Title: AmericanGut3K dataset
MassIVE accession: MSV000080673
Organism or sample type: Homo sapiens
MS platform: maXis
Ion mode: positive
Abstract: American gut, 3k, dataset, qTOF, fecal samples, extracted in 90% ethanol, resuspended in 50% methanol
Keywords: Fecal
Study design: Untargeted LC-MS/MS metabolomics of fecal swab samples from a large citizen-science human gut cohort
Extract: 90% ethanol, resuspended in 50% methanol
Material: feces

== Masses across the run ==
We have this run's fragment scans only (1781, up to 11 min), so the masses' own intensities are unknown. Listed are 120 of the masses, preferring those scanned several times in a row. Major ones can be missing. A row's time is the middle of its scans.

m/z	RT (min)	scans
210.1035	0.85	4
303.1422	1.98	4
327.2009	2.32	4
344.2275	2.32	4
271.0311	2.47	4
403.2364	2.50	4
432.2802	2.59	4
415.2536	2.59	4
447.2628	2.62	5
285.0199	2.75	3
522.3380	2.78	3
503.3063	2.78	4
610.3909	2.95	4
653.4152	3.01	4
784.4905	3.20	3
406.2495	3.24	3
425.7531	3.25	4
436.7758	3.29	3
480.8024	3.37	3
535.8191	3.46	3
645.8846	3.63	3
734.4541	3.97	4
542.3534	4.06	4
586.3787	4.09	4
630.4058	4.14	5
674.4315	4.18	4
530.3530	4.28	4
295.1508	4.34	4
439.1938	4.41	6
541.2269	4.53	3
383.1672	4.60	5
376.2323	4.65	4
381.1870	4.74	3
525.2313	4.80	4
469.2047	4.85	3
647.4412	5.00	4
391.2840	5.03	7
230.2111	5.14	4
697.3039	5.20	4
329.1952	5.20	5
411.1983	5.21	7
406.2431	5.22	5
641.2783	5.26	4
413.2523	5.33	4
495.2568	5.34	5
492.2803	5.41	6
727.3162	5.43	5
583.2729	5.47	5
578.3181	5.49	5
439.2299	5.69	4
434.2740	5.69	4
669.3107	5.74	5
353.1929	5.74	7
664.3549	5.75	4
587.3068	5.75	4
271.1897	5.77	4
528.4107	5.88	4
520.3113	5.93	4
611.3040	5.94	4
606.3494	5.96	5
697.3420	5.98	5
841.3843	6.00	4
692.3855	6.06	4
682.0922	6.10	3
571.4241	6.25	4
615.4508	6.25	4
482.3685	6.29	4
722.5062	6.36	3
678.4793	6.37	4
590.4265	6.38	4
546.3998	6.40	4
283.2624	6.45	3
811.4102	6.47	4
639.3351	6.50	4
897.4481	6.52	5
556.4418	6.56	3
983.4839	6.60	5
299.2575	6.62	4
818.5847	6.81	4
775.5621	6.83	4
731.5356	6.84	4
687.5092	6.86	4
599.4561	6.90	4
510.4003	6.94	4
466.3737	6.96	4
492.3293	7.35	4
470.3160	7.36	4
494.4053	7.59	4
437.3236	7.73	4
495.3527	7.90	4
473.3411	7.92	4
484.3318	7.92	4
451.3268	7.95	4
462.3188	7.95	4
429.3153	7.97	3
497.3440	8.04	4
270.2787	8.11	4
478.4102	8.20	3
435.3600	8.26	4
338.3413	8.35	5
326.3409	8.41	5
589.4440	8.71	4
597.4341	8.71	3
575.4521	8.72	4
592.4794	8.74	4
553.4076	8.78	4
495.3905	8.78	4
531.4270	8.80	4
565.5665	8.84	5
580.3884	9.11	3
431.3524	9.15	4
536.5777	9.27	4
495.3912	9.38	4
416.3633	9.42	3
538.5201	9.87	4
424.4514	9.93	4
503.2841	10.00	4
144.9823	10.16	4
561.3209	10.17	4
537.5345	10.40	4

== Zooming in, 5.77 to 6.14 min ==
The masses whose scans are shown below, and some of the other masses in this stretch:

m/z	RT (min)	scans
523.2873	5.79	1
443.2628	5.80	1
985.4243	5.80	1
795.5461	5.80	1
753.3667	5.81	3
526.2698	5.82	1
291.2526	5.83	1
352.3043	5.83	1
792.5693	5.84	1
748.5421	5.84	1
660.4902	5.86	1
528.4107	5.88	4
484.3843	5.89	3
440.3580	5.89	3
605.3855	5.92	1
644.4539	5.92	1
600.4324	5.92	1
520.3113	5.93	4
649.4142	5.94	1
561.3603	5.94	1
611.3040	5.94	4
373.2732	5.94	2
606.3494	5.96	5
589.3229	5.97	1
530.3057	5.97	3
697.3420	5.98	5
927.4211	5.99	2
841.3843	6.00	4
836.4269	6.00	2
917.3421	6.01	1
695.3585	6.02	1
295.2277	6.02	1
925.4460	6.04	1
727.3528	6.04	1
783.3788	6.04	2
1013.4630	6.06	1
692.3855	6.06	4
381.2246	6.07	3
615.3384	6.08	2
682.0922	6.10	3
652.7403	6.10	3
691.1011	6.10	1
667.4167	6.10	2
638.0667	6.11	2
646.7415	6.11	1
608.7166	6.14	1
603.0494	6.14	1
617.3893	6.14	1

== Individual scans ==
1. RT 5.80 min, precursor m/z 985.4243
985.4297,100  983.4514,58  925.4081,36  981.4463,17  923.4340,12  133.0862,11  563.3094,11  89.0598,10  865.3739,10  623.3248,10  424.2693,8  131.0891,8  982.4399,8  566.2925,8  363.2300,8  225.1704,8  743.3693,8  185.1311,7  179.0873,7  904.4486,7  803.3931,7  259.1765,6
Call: Low-mass fragments fit 89.0598 C4H9O2+. No formula scored well. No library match.

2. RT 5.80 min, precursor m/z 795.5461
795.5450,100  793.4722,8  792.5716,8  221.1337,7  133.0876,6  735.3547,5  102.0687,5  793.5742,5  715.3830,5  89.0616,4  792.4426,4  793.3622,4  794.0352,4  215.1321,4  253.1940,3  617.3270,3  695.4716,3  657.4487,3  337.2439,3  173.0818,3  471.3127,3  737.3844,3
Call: Ion formula probably C39H80NaO14+. This ion alone may not settle the call.

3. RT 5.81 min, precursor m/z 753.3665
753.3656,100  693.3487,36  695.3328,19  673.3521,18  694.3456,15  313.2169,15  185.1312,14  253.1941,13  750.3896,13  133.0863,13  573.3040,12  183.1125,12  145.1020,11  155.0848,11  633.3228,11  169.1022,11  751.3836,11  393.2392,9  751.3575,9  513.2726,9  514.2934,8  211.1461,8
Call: Ion formula probably C36H58NaO15+. A better scan would help confirm this.
Assigned peaks:
- 753.3656 C36H58NaO15+ precursor
- 673.3521 C35H54NaO11+
- 573.3040 C30H46NaO9+
- 313.2169 C21H29O2+
- 253.1941 C19H25+
- 185.1312 C14H17+
- 155.0848 C12H11+

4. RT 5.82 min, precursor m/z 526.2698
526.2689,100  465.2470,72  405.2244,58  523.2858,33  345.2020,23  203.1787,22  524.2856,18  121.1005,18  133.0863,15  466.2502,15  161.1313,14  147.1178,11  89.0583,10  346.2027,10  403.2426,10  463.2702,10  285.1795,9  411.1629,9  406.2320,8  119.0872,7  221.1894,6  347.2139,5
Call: Low-mass fragments fit 121.1005 C9H13+. No formula scored well. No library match.

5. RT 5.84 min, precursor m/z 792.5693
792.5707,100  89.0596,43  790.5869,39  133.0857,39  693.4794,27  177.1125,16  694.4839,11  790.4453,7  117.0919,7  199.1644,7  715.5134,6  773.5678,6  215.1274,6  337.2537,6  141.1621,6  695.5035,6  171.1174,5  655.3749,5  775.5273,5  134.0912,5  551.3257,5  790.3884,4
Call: Ion formula probably C38H82NO15+.
Chance of each structure for C38H78O15 [M+NH4]+:
- 0.20 CCCCCCCCCCOCCOCCOCCOCCOCCOCCOCCOCCOCCOCCOCCOCCOCCOCCO
- 0.80 other
Assigned peaks:
- 792.5707 C38H82NO15+ precursor
- 693.4794 C36H69O12+
- 337.2537 C24H33O+
- 215.1274 C11H19O4+
- 171.1174 C13H15+
- 89.0596 C4H9O2+

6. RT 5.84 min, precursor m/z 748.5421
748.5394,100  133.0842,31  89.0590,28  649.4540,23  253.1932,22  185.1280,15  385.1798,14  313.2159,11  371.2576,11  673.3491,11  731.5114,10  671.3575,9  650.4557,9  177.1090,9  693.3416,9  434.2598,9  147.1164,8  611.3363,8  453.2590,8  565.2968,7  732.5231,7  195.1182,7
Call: Ion formula probably C36H78NO14+.

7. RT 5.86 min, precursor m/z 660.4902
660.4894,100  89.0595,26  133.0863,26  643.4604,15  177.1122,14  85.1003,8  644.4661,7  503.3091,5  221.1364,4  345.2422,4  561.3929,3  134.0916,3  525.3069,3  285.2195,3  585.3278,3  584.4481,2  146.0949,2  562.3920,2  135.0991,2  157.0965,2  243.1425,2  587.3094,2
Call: Tentatively CCCCCCCCCCOCCOCCOCCOCCOCCOCCOCCOCCOCCOCCOCCO or a related isomer (C32H66O12, [M+NH4]+). Likely class: Organooxygen compounds.
Chance of each structure for C32H66O12 [M+NH4]+:
- 0.44 CCCCCCCCCCOCCOCCOCCOCCOCCOCCOCCOCCOCCOCCOCCO
- 0.56 other
Assigned peaks:
- 660.4894 C32H70NO12+ precursor
- 643.4604 C32H67O12+
- 562.3920 C29H56NO9+
- 345.2422 C22H33O3+
- 285.2195 C20H29O+
- 221.1364 C10H21O5+
- 89.0595 C4H9O2+
- 85.1003 C6H13+

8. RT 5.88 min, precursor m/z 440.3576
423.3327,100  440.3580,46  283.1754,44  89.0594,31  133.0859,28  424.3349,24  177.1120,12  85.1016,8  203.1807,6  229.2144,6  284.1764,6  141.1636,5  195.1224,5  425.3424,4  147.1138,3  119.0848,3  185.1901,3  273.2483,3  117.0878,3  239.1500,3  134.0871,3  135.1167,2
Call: Tentatively CCCCCCCCCCOCCOCCOCCOCCOCCOCCO or a related isomer (C22H46O7, [M+NH4]+). Likely class: Organooxygen compounds.
Assigned peaks:
- 440.3580 C22H50NO7+ precursor
- 423.3327 C22H47O7+
- 283.1754 C12H27O7+
- 229.2144 C14H29O2+
- 195.1224 C8H19O5+
- 141.1636 C10H21+
- 89.0594 C4H9O2+
- 85.1016 C6H13+

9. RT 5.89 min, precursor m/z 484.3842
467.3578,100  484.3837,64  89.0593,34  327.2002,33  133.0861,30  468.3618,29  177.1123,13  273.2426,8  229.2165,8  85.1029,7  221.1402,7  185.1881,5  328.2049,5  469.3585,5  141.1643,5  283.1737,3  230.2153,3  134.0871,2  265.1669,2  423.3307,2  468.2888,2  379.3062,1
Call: Tentatively CCCCCCCCCCOCCOCCOCCOCCOCCOCCOCCO or a related isomer (C24H50O8, [M+NH4]+). Likely class: Organooxygen compounds.
Assigned peaks:
- 484.3837 C24H54NO8+ precursor
- 467.3578 C24H51O8+
- 327.2002 C14H31O8+
- 229.2165 C14H29O2+
- 141.1643 C10H21+
- 89.0593 C4H9O2+

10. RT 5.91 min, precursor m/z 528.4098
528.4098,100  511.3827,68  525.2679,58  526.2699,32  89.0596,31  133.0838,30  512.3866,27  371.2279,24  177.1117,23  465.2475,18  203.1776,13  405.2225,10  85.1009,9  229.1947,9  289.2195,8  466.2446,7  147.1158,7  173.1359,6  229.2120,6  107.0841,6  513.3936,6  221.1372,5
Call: Likely formula C26H54O9 ([M+NH4]+, ion C26H58NO9+).

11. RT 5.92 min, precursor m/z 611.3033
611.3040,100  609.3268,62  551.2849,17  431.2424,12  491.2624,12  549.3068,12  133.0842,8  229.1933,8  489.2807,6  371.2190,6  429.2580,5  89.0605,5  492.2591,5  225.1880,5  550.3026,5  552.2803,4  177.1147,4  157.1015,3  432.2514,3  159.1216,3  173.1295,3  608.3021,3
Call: Ion formula probably C29H48NaO12+. A better scan would help confirm this.

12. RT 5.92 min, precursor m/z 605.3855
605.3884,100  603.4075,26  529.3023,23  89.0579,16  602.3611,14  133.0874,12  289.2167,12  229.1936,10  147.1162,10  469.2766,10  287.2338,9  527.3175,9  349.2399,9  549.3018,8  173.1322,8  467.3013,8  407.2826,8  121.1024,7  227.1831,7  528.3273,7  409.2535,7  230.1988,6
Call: Composition C29H58NaO11+; not identified further. This ion alone may not settle the call.

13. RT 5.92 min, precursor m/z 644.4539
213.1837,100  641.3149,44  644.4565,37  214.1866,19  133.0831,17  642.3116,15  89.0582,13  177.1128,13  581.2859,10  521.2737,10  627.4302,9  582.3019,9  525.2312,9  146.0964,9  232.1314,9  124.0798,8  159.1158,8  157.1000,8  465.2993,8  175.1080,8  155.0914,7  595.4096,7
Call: Ion formula probably C31H66NO12+. A better scan would help confirm this.

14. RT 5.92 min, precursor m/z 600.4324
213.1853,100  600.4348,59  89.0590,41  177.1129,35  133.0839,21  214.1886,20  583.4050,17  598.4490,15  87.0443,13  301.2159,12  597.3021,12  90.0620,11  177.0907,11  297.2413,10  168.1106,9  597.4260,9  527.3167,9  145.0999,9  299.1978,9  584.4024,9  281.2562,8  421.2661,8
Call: Likely formula C29H58O11 ([M+NH4]+, ion C29H62NO11+). A better scan would help confirm this.
Chance of each structure for C29H58O11 [M+NH4]+:
- 0.17 CCCCCCCCCCC(=O)OCCOCCOCCOCCOCCOCCOCCOCCOCCO (in silico)
- 0.83 other
Assigned peaks:
- 600.4348 C29H62NO11+ precursor
- 584.4024 C28H58NO11+
- 583.4050 C29H59O11+
- 301.2159 C20H29O2+
- 297.2413 C18H33O3+
- 213.1853 C13H25O2+
- 177.0907 C11H13O2+
- 145.0999 C11H13+
- 89.0590 C4H9O2+
- 87.0443 C4H7O2+

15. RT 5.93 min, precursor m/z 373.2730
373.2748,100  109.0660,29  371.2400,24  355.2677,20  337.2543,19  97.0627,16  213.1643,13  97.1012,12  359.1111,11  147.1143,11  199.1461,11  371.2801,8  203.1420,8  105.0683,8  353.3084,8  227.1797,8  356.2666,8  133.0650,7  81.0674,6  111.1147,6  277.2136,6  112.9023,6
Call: Composition C24H37O3+; not identified further. A better scan would help confirm this.

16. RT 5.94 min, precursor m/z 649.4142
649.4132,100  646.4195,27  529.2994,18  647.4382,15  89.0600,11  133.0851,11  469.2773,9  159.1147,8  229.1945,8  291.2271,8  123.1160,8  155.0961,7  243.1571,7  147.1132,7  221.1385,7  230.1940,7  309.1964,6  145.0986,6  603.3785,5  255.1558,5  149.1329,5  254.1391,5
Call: Composition C31H62NaO12+; not identified further. This ion alone may not settle the call.

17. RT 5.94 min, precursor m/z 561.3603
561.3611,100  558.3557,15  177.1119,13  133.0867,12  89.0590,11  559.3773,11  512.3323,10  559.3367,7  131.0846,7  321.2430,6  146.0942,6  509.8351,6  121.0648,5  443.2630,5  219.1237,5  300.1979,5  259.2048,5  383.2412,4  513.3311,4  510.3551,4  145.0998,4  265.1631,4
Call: Low-mass fragments fit 131.0846 C10H11+, 89.0590 C4H9O2+. No formula scored well. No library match.

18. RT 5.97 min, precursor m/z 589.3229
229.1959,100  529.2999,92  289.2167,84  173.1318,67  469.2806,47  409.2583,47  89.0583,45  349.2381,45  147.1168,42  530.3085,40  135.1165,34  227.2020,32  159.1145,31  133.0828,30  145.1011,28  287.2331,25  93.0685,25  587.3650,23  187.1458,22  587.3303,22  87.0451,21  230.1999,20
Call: Ion formula probably C29H49O12+. This ion alone may not settle the call.
Assigned peaks:
- 530.3085 C27H46O10+•
- 529.2999 C27H45O10+
- 469.2806 C25H41O8+
- 409.2583 C23H37O6+
- 349.2381 C21H33O4+
- 289.2167 C19H29O2+
- 229.1959 C17H25+
- 173.1318 C13H17+
- 147.1168 C11H15+
- 145.1011 C11H13+
- 135.1165 C10H15+

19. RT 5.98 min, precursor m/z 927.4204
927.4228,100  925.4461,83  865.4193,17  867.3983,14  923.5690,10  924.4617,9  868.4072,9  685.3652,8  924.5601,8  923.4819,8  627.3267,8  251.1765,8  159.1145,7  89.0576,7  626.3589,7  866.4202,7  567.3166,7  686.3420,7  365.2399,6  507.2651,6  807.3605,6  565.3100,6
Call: Mass differences fit C2H4O2 to 867.3983. No formula scored well. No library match.

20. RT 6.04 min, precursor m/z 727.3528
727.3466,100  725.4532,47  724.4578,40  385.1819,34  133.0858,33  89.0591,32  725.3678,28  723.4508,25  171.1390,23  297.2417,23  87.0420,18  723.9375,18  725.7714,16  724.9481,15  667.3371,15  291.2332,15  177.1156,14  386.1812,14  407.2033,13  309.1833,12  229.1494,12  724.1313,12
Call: Low-mass fragments fit 89.0591 C4H9O2+. No formula scored well. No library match.

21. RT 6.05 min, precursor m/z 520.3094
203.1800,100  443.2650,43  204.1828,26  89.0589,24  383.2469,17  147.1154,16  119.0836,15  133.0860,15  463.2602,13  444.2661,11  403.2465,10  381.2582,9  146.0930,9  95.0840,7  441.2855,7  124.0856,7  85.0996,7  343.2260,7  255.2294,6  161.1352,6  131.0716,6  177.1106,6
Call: Ion formula probably C25H46NO10+.
Assigned peaks:
- 443.2650 C23H39O8+
- 441.2855 C24H41O7+
- 403.2465 C24H35O5+
- 383.2469 C24H33NO3+•
- 343.2260 C22H31O3+
- 203.1800 C15H23+
- 89.0589 C4H9O2+

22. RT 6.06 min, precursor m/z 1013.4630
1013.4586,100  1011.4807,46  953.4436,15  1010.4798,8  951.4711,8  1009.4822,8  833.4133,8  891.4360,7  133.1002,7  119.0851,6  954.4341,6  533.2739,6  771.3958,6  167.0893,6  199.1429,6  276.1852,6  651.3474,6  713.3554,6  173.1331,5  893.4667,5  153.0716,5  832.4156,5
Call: Mass differences fit C2H4O2 to 953.4436. Low-mass fragments fit 173.1331 C13H17+, 119.0851 C9H11+. No formula scored well. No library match.

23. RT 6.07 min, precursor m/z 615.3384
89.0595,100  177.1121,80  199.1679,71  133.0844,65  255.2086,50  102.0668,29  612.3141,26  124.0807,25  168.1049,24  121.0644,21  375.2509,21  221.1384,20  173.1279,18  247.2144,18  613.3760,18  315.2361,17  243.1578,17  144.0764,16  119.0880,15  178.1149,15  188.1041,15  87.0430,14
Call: Ion formula probably C31H51O12+.
Assigned peaks:
- 375.2509 C23H35O4+
- 255.2086 C19H27+
- 243.1578 C13H23O4+
- 221.1384 C10H21O5+
- 199.1679 C12H23O2+
- 121.0644 C8H9O+
- 89.0595 C4H9O2+
- 87.0430 C4H7O2+

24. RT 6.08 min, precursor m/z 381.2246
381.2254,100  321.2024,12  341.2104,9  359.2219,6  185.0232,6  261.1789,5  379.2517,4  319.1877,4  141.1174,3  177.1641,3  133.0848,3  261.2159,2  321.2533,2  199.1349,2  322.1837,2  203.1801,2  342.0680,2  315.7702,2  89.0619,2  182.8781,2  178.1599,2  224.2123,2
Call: Ion formula probably C19H34NaO6+. A better scan would help confirm this.

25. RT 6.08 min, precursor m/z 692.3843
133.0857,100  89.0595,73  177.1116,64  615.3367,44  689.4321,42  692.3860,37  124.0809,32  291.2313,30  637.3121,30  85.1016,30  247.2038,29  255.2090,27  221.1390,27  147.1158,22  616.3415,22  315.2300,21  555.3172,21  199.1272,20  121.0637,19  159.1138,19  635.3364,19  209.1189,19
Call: Ion formula probably C33H58NO14+.
Assigned peaks:
- 692.3860 C33H58NO14+ precursor
- 615.3367 C31H51O12+
- 555.3172 C29H47O10+
- 315.2300 C21H31O2+
- 291.2313 C19H31O2+
- 255.2090 C19H27+
- 247.2038 C17H27O+
- 221.1390 C10H21O5+
- 209.1189 C15H15N+•
- 147.1158 C11H15+
- 121.0637 C8H9O+
- 89.0595 C4H9O2+
- 85.1016 C6H13+

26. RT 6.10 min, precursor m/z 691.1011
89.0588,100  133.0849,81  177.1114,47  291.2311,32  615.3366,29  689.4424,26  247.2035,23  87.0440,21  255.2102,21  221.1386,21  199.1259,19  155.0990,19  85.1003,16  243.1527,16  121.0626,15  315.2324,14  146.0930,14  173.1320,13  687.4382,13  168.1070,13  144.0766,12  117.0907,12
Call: Low-mass fragments fit 173.1320 C13H17+, 89.0588 C4H9O2+, 87.0440 C4H7O2+, 85.1003 C6H13+. No formula scored well. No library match.

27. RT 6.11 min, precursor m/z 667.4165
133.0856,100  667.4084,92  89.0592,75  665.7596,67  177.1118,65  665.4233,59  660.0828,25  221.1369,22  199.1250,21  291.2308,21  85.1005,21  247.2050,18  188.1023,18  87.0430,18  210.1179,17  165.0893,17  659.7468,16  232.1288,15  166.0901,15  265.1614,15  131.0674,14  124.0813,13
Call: Low-mass fragments fit 89.0592 C4H9O2+, 87.0430 C4H7O2+, 85.1005 C6H13+. No formula scored well. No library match.

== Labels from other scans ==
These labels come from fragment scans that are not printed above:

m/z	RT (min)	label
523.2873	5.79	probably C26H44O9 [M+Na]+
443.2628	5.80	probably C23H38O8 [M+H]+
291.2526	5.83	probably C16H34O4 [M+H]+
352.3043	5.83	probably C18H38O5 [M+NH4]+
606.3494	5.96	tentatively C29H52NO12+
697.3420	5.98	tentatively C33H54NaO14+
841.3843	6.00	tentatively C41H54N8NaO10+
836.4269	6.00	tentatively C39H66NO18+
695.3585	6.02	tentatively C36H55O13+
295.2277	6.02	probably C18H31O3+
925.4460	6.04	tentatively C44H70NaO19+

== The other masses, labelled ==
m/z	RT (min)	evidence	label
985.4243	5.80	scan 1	not assigned
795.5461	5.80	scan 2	tentatively C39H80NaO14+
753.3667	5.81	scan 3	tentatively C36H58NaO15+
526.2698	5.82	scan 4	not assigned
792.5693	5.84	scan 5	tentatively C38H82NO15+
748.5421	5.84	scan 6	tentatively C36H78NO14+
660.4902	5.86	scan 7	tentatively CCCCCCCCCCOCCOCCOCCOCCOCCOCCOCCOCCOCCOCCOCCO or an isomer, C32H66O12 [M+NH4]+, usually a lab contaminant
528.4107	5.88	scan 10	probably C26H54O9 [M+NH4]+
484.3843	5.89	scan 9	tentatively CCCCCCCCCCOCCOCCOCCOCCOCCOCCOCCO or an isomer, C24H50O8 [M+NH4]+, usually a lab contaminant
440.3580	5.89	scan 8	tentatively CCCCCCCCCCOCCOCCOCCOCCOCCOCCO or an isomer, C22H46O7 [M+NH4]+, usually a lab contaminant
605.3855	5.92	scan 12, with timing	probably [M+Na]+ of the molecule that gives 600.4324 (C29H58O11)
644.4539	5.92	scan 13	tentatively C31H66NO12+
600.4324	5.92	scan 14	probably C29H58O11 [M+NH4]+
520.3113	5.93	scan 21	tentatively C25H46NO10+
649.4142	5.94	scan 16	probably C31H62NaO12+
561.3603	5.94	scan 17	not assigned
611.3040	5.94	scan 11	tentatively C29H48NaO12+
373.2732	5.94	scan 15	probably C24H37O3+
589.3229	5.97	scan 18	tentatively C29H49O12+
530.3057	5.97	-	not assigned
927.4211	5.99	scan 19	not assigned
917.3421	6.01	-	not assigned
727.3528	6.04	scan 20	not assigned
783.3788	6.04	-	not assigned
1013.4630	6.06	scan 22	not assigned
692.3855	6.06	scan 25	tentatively C33H58NO14+
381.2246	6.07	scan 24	tentatively C19H34NaO6+
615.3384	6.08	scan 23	tentatively C31H51O12+
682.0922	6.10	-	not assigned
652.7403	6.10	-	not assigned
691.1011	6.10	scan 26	not assigned
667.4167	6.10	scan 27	not assigned
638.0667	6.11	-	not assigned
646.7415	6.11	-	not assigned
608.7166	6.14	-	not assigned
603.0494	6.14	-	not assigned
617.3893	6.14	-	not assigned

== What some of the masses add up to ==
- At 5.92 min, 2 masses probably come from one molecule, C29H58O11: 600.4324 [M+NH4]+ and 605.3855 [M+Na]+.